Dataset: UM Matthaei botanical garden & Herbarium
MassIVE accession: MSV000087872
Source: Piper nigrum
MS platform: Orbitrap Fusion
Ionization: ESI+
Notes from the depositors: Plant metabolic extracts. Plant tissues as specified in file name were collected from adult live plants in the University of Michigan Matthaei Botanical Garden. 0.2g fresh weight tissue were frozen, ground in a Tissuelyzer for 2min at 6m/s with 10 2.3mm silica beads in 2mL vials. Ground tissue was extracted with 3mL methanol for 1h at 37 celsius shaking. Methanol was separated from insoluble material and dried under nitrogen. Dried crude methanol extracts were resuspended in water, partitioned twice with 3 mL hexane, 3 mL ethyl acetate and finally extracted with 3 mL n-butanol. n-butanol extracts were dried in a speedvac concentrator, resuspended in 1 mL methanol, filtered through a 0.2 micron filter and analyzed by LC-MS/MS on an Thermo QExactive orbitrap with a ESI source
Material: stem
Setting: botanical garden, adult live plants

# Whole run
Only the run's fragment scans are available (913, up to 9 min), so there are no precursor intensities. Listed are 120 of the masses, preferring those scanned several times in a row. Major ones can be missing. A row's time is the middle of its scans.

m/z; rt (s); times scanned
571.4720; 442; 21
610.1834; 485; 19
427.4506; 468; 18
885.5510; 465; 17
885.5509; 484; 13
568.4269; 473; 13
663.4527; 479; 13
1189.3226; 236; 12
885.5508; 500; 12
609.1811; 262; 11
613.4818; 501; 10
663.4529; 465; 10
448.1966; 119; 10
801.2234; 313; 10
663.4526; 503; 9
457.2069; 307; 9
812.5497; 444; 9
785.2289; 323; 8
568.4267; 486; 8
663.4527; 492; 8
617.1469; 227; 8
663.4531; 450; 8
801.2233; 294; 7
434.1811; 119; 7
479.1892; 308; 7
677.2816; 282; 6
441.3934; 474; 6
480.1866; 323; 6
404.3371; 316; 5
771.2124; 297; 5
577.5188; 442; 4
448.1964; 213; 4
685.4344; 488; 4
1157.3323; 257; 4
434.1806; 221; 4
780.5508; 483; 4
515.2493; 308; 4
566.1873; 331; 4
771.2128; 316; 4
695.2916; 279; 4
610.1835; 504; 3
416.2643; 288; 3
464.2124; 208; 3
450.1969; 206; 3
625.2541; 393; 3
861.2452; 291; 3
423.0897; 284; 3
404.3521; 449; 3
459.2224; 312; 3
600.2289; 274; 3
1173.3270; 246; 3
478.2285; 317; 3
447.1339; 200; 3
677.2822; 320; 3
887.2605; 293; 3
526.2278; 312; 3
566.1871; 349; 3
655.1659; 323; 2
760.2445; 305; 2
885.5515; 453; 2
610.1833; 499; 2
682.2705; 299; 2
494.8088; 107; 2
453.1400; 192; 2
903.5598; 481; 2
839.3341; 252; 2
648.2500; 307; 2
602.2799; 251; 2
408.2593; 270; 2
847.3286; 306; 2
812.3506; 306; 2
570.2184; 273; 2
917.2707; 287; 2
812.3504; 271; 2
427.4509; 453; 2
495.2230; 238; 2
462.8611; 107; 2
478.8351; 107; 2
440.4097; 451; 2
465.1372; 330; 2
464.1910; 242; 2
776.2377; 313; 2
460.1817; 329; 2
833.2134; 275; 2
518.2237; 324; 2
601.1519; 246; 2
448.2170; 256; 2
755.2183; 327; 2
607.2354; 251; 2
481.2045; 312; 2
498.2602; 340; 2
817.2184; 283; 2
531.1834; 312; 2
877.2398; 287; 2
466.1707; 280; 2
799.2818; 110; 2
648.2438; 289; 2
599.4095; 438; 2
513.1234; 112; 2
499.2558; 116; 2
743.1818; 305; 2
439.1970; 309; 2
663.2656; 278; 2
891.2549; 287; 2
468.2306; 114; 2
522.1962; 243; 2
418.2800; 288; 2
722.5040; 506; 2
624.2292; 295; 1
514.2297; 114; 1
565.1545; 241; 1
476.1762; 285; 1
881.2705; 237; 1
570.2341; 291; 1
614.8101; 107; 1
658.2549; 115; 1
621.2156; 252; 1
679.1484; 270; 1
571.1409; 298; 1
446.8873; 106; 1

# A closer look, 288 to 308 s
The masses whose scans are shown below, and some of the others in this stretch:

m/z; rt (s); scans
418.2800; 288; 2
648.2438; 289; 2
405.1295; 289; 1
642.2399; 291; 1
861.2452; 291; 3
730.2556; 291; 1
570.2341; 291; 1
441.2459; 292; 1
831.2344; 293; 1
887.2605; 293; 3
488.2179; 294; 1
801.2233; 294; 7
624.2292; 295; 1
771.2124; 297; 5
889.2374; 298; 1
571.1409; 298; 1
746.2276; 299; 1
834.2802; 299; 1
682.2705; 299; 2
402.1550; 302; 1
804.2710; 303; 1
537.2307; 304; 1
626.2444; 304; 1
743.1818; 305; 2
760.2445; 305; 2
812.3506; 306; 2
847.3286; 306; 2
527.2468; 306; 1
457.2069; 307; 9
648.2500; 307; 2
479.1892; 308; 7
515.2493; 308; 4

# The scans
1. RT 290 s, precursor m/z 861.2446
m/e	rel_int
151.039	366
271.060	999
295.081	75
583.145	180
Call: Ion C40H45O21+, likely [M+H]+ of C40H44O21; structure open. Estimated probability 0.90.
Annotated peaks:
- 583.145 C29H27O13+
- 295.081 C14H15O7+
- 271.060 C15H11O5+
- 151.039 C8H7O3+

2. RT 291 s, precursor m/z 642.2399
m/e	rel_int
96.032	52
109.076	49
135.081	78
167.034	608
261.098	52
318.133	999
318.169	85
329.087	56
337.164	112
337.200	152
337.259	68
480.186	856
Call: Tentative composition C29H40NO15+. Estimated probability 0.79.
Annotated peaks:
- 480.186 C23H30NO10+ loss of C6H10O5
- 337.200 C19H29O5+
- 337.164 C18H25O6+
- 329.087 C14H17O9+
- 318.169 C18H24NO4+
- 318.133 C17H20NO5+
- 261.098 C11H17O7+
- 167.034 C8H7O4+
- 135.081 C9H11O+

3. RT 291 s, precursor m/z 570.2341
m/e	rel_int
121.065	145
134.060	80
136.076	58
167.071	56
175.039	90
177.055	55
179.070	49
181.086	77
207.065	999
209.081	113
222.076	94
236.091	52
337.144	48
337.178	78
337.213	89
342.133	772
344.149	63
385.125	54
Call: Tentative composition C30H36NO10+. Estimated probability 0.59.
Annotated peaks:
- 344.149 C19H22NO5+
- 342.133 C19H20NO5+
- 337.144 C21H21O4+
- 222.076 C11H12NO4+
- 209.081 C11H13O4+
- 207.065 C11H11O4+
- 181.086 C10H13O3+
- 179.070 C10H11O3+
- 177.055 C10H9O3+
- 175.039 C10H7O3+
- 167.071 C9H11O3+
- 136.076 C8H10NO+
- 134.060 C8H8NO+
- 121.065 C8H9O+

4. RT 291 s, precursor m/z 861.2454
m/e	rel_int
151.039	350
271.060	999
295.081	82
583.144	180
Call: Ion C40H45O21+, likely [M+H]+ of C40H44O21; structure open. Estimated probability 0.90.
Annotated peaks:
- 583.144 C29H27O13+
- 295.081 C14H15O7+
- 271.060 C15H11O5+
- 151.039 C8H7O3+

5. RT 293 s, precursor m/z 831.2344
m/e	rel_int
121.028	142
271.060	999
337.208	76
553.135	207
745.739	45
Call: Tentative composition C39H43O20+. Estimated probability 0.79.
Annotated peaks:
- 553.135 C28H25O12+
- 271.060 C15H11O5+
- 121.028 C7H5O2+

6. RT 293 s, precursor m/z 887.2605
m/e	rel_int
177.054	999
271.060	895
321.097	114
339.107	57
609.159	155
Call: Ion C42H47O21+, likely [M+H]+ of C42H46O21; structure open. Estimated probability 0.90.
Annotated peaks:
- 609.159 C31H29O13+
- 339.107 C16H19O8+
- 321.097 C16H17O7+
- 271.060 C15H11O5+
- 177.054 C10H9O3+

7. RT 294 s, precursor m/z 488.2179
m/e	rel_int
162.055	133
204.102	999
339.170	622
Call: Tentative composition C28H30N3O5+. Estimated probability 0.83.
Annotated peaks:
- 339.170 C20H23N2O3+ loss of C8H7NO2
- 204.102 C12H14NO2+
- 162.055 C9H8NO2+

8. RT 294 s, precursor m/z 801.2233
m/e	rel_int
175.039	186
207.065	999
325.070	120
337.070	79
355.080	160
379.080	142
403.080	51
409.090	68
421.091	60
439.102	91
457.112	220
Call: Tentatively COc1cc(C=CC(=O)OC2C(c3c(O)c(C4OC(CO)C(O)C(O)C4O)c4oc(-c5ccc(O)cc5)cc(=O)c4c3O)OC(CO)C(O)C2O)cc(OC)c1O or a related isomer (C38H40O19, [M+H]+). Estimated probability 0.52. Class: Flavonoids.
Annotated peaks:
- 457.112 C23H21O10+
- 439.102 C23H19O9+
- 421.091 C23H17O8+
- 403.080 C23H15O7+
- 379.080 C21H15O7+
- 337.070 C19H13O6+
- 325.070 C18H13O6+
- 207.065 C11H11O4+
- 175.039 C10H7O3+

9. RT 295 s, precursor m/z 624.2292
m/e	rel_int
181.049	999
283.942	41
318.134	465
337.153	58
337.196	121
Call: Tentative composition C29H38NO14+. Estimated probability 0.74.
Annotated peaks:
- 337.196 C26H25+
- 318.134 C17H20NO5+
- 181.049 C9H9O4+

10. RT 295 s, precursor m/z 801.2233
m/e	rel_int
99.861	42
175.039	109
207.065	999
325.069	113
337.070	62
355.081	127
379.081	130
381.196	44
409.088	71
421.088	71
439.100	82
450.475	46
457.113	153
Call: Tentatively COc1cc(C=CC(=O)OC2C(c3c(O)c(C4OC(CO)C(O)C(O)C4O)c4oc(-c5ccc(O)cc5)cc(=O)c4c3O)OC(CO)C(O)C2O)cc(OC)c1O or a related isomer (C38H40O19, [M+H]+). Estimated probability 0.52. Class: Flavonoids.
Annotated peaks:
- 457.113 C23H21O10+
- 379.081 C21H15O7+
- 355.081 C19H15O7+
- 337.070 C19H13O6+
- 325.069 C18H13O6+
- 207.065 C11H11O4+
- 175.039 C10H7O3+

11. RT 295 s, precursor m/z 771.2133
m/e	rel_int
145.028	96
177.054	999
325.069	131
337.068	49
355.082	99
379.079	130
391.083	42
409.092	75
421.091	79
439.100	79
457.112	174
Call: The ion is C37H39O18+. Estimated probability 1.00.
Annotated peaks:
- 457.112 C23H21O10+
- 421.091 C23H17O8+
- 409.092 C22H17O8+
- 391.083 C22H15O7+
- 355.082 C19H15O7+
- 177.054 C10H9O3+
- 145.028 C9H5O2+

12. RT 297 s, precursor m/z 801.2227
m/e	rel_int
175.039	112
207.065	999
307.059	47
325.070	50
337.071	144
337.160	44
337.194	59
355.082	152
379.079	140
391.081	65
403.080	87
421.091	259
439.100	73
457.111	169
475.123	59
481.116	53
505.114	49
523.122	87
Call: Tentatively COc1cc(C=CC(=O)OC2C(c3c(O)c(C4OC(CO)C(O)C(O)C4O)c4oc(-c5ccc(O)cc5)cc(=O)c4c3O)OC(CO)C(O)C2O)cc(OC)c1O or a related isomer (C38H40O19, [M+H]+). Estimated probability 0.52. Class: Flavonoids.
Annotated peaks:
- 523.122 C27H23O11+
- 505.114 C27H21O10+
- 475.123 C23H23O11+
- 421.091 C23H17O8+
- 403.080 C23H15O7+
- 391.081 C22H15O7+
- 355.082 C19H15O7+
- 337.194 C26H25+
- 337.160 C25H21O+
- 337.071 C19H13O6+
- 325.070 C18H13O6+
- 307.059 C18H11O5+
- 207.065 C11H11O4+
- 175.039 C10H7O3+

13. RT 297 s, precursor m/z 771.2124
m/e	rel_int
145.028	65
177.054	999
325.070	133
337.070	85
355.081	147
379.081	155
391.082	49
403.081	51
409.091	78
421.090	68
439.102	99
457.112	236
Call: The ion is C37H39O18+. Estimated probability 1.00.
Annotated peaks:
- 457.112 C23H21O10+
- 439.102 C23H19O9+
- 421.090 C23H17O8+
- 409.091 C22H17O8+
- 403.081 C23H15O7+
- 391.082 C22H15O7+
- 379.081 C21H15O7+
- 355.081 C19H15O7+
- 337.070 C19H13O6+
- 325.070 C18H13O6+
- 177.054 C10H9O3+
- 145.028 C9H5O2+

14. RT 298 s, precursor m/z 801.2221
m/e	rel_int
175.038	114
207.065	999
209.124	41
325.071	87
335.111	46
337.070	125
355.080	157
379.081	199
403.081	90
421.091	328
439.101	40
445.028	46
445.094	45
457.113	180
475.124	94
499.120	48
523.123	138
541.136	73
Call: Tentatively COc1cc(C=CC(=O)OC2C(c3c(O)c(C4OC(CO)C(O)C(O)C4O)c4oc(-c5ccc(O)cc5)cc(=O)c4c3O)OC(CO)C(O)C2O)cc(OC)c1O or a related isomer (C38H40O19, [M+H]+). Estimated probability 0.52. Class: Flavonoids.
Annotated peaks:
- 541.136 C27H25O12+
- 523.123 C27H23O11+
- 475.124 C23H23O11+
- 457.113 C23H21O10+
- 445.094 C25H17O8+
- 439.101 C23H19O9+
- 421.091 C23H17O8+
- 403.081 C23H15O7+
- 379.081 C21H15O7+
- 355.080 C19H15O7+
- 337.070 C19H13O6+
- 335.111 C17H19O7+
- 325.071 C18H13O6+
- 207.065 C11H11O4+
- 175.038 C10H7O3+

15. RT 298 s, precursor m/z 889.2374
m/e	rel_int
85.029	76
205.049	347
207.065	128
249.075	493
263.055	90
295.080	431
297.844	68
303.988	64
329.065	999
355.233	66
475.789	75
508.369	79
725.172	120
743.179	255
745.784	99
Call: Tentative composition C41H45O22+. A better scan would help confirm this. Estimated probability 0.70.
Annotated peaks:
- 743.179 C35H35O18+ loss of C6H10O4
- 725.172 C35H33O17+ loss of C6H12O5
- 329.065 C17H13O7+
- 263.055 C13H11O6+
- 207.065 C11H11O4+
- 205.049 C11H9O4+
- 85.029 C4H5O2+

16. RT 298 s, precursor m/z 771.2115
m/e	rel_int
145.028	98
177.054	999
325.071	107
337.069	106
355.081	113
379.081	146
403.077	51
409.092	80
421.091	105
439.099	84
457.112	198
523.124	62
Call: The ion is C37H39O18+. Estimated probability 1.00.
Annotated peaks:
- 523.124 C27H23O11+
- 457.112 C23H21O10+
- 421.091 C23H17O8+
- 409.092 C22H17O8+
- 379.081 C21H15O7+
- 355.081 C19H15O7+
- 325.071 C18H13O6+
- 177.054 C10H9O3+
- 145.028 C9H5O2+

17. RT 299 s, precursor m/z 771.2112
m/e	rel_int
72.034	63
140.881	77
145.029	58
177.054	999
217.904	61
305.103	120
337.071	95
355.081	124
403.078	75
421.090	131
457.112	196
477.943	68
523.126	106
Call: Tentative composition C37H39O18+. A better scan would help confirm this. Estimated probability 0.79.
Annotated peaks:
- 523.126 C27H23O11+
- 457.112 C23H21O10+
- 355.081 C19H15O7+
- 337.071 C19H13O6+
- 305.103 C16H17O6+
- 177.054 C10H9O3+
- 145.029 C9H5O2+

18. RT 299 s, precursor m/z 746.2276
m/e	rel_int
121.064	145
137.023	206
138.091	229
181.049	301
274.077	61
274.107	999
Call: Candidate ion formulas, none certain: C35H40NO17+, score 0.61; C33H41NNaO17+, score 0.14. Top candidate: [M+NH4]+ of C35H36O17. Under C35H40NO17+: assigned product ions: 274.107 C15H16NO4+, 274.077 C7H16NO10+, 181.049 C9H9O4+, 137.023 C7H5O3+, 121.064 C8H9O+.

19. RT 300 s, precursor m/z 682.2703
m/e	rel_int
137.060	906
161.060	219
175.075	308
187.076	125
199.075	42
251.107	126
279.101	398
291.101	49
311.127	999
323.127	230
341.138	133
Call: Ion C32H44NO15+, likely [M+NH4]+ of C32H40O15; structure open. Estimated probability 0.98.
Annotated peaks:
- 341.138 C20H21O5+
- 323.127 C20H19O4+
- 311.127 C19H19O4+
- 291.101 C19H15O3+
- 279.101 C18H15O3+
- 251.107 C17H15O2+
- 199.075 C13H11O2+
- 187.076 C12H11O2+
- 175.075 C11H11O2+
- 161.060 C10H9O2+
- 137.060 C8H9O2+
Chance of each structure for C32H40O15 [M+NH4]+:
- COc1cc(C2Oc3c(OC)cc(C=CCOC4OC(COC(=O)CC(C)(O)CC(=O)O)C(O)C(O)C4O)cc3C2CO)ccc1O (in silico) (0.11)
- COc1cc(C2Oc3c(OC)cc(C=CCO)cc3C2CO)ccc1OC1OC(COC(=O)CC(C)(O)CC(=O)O)C(O)C(O)C1O (in silico) (0.05)
- not listed (0.84)

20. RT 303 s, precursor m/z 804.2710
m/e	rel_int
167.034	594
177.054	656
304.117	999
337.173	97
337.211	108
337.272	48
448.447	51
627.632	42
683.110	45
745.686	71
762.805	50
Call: Tentative composition C38H46NO18+. This ion alone may not settle the call. Estimated probability 0.71.
Annotated peaks:
- 304.117 C16H18NO5+
- 177.054 C10H9O3+
- 167.034 C8H7O4+

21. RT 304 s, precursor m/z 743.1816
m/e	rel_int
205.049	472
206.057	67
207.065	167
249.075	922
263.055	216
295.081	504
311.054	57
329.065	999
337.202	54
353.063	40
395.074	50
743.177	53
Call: Ion C35H35O18+, likely [M+H]+ of C35H34O18; structure open. Estimated probability 0.71. Class: Flavonoids.
Annotated peaks:
- 743.177 C35H35O18+ precursor
- 329.065 C17H13O7+
- 311.054 C17H11O6+
- 295.081 C14H15O7+
- 263.055 C13H11O6+
- 249.075 C13H13O5+
- 207.065 C11H11O4+
- 205.049 C11H9O4+

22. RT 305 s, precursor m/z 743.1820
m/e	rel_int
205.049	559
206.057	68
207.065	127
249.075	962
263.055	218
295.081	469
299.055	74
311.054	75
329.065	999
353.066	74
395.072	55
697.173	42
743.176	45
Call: Ion C35H35O18+, likely [M+H]+ of C35H34O18; structure open. Estimated probability 0.71. Class: Flavonoids.
Annotated peaks:
- 743.176 C35H35O18+ precursor
- 353.066 C19H13O7+
- 329.065 C17H13O7+
- 311.054 C17H11O6+
- 299.055 C16H11O6+
- 295.081 C14H15O7+
- 263.055 C13H11O6+
- 249.075 C13H13O5+
- 207.065 C11H11O4+
- 205.049 C11H9O4+

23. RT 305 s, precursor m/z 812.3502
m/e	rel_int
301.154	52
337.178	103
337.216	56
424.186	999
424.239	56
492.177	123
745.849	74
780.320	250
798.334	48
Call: Tentative composition C46H51N3NaO9+. This ion alone may not settle the call. Estimated probability 0.81.
Annotated peaks:
- 798.334 C45H49N3NaO9+ loss of CH2
- 424.239 C28H30N3O+
- 337.216 C23H29O2+
- 301.154 C17H21N2O3+

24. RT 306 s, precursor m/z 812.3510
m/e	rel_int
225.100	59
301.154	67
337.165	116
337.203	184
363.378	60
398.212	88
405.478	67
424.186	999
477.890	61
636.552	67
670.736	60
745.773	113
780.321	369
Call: Tentative composition C46H51N3NaO9+. This ion alone may not settle the call. Estimated probability 0.81.
Annotated peaks:
- 337.203 C19H29O5+
- 337.165 C18H25O6+
- 225.100 C12H14N2NaO+

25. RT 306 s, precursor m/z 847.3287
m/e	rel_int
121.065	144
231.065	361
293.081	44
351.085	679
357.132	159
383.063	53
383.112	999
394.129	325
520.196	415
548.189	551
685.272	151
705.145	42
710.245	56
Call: Ion C44H51N2O15+, likely [M+H]+ of C44H50N2O15; structure open. Estimated probability 0.97. Class: Lignan glycosides.
Annotated peaks:
- 710.245 C36H40NO14+ loss of C8H11NO
- 685.272 C35H43NO13+•
- 548.189 C27H32O12+•
- 520.196 C29H30NO8+
- 394.129 C22H20NO6+
- 383.112 C21H19O7+
- 383.063 C16H15O11+
- 357.132 C20H21O6+
- 351.085 C20H15O6+
- 293.081 C18H13O4+
- 231.065 C13H11O4+
- 121.065 C8H9O+

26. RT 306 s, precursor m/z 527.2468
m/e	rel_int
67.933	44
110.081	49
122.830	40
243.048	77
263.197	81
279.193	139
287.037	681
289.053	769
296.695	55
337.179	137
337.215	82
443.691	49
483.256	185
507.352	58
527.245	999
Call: Ion C24H40NaO11+, likely [M+Na]+ of C24H40O11; structure open. Estimated probability 0.86.
Annotated peaks:
- 527.245 C24H40NaO11+ precursor
- 483.256 C23H40NaO9+ loss of CO2
- 337.179 C22H25O3+
- 289.053 C9H14NaO9+
- 287.037 C9H12NaO9+
- 279.193 C15H28NaO3+
- 263.197 C15H28NaO2+
- 243.048 C8H12NaO7+

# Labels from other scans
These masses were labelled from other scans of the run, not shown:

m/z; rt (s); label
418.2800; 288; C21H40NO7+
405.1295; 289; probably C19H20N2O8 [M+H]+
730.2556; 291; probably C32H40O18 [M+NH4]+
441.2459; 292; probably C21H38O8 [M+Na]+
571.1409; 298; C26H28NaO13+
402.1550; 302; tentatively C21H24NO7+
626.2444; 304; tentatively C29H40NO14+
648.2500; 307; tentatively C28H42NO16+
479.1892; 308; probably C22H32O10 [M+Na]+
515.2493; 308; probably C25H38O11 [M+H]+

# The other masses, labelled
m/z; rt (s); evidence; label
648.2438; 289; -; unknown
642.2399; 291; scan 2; tentatively C29H40NO15+
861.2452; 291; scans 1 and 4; probably C40H44O21 [M+H]+
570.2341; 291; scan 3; tentatively C30H36NO10+
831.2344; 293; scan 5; tentatively C39H43O20+
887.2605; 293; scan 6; probably C42H46O21 [M+H]+
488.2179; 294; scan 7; tentatively C28H30N3O5+
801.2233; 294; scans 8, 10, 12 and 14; tentatively COc1cc(C=CC(=O)OC2C(c3c(O)c(C4OC(CO)C(O)C(O)C4O)c4oc(-c5ccc(O)cc5)cc(=O)c4c3O)OC(CO)C(O)C2O)cc(OC)c1O or an isomer, C38H40O19 [M+H]+
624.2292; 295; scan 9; tentatively C29H38NO14+
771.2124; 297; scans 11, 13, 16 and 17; C37H39O18+
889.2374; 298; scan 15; tentatively C41H45O22+
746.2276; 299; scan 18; unknown
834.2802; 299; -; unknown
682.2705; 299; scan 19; probably C32H40O15 [M+NH4]+
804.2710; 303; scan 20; tentatively C38H46NO18+
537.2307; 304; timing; probably [M+Na]+ of the molecule that gives 515.2493 (C25H38O11)
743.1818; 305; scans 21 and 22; probably C35H34O18 [M+H]+
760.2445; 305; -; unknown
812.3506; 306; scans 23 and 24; tentatively C46H51N3NaO9+
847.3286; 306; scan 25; probably C44H50N2O15 [M+H]+
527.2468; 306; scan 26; probably C24H40O11 [M+Na]+
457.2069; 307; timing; probably [M+H]+ of the molecule that gives 479.1892 (C22H32O10)

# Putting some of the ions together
- At 308 s, 2 masses probably come from one molecule, C22H32O10: 479.1892 [M+Na]+ and 457.2069 [M+H]+.
- At 308 s, 2 masses probably come from one molecule, C25H38O11: 515.2493 [M+H]+ and 537.2307 [M+Na]+.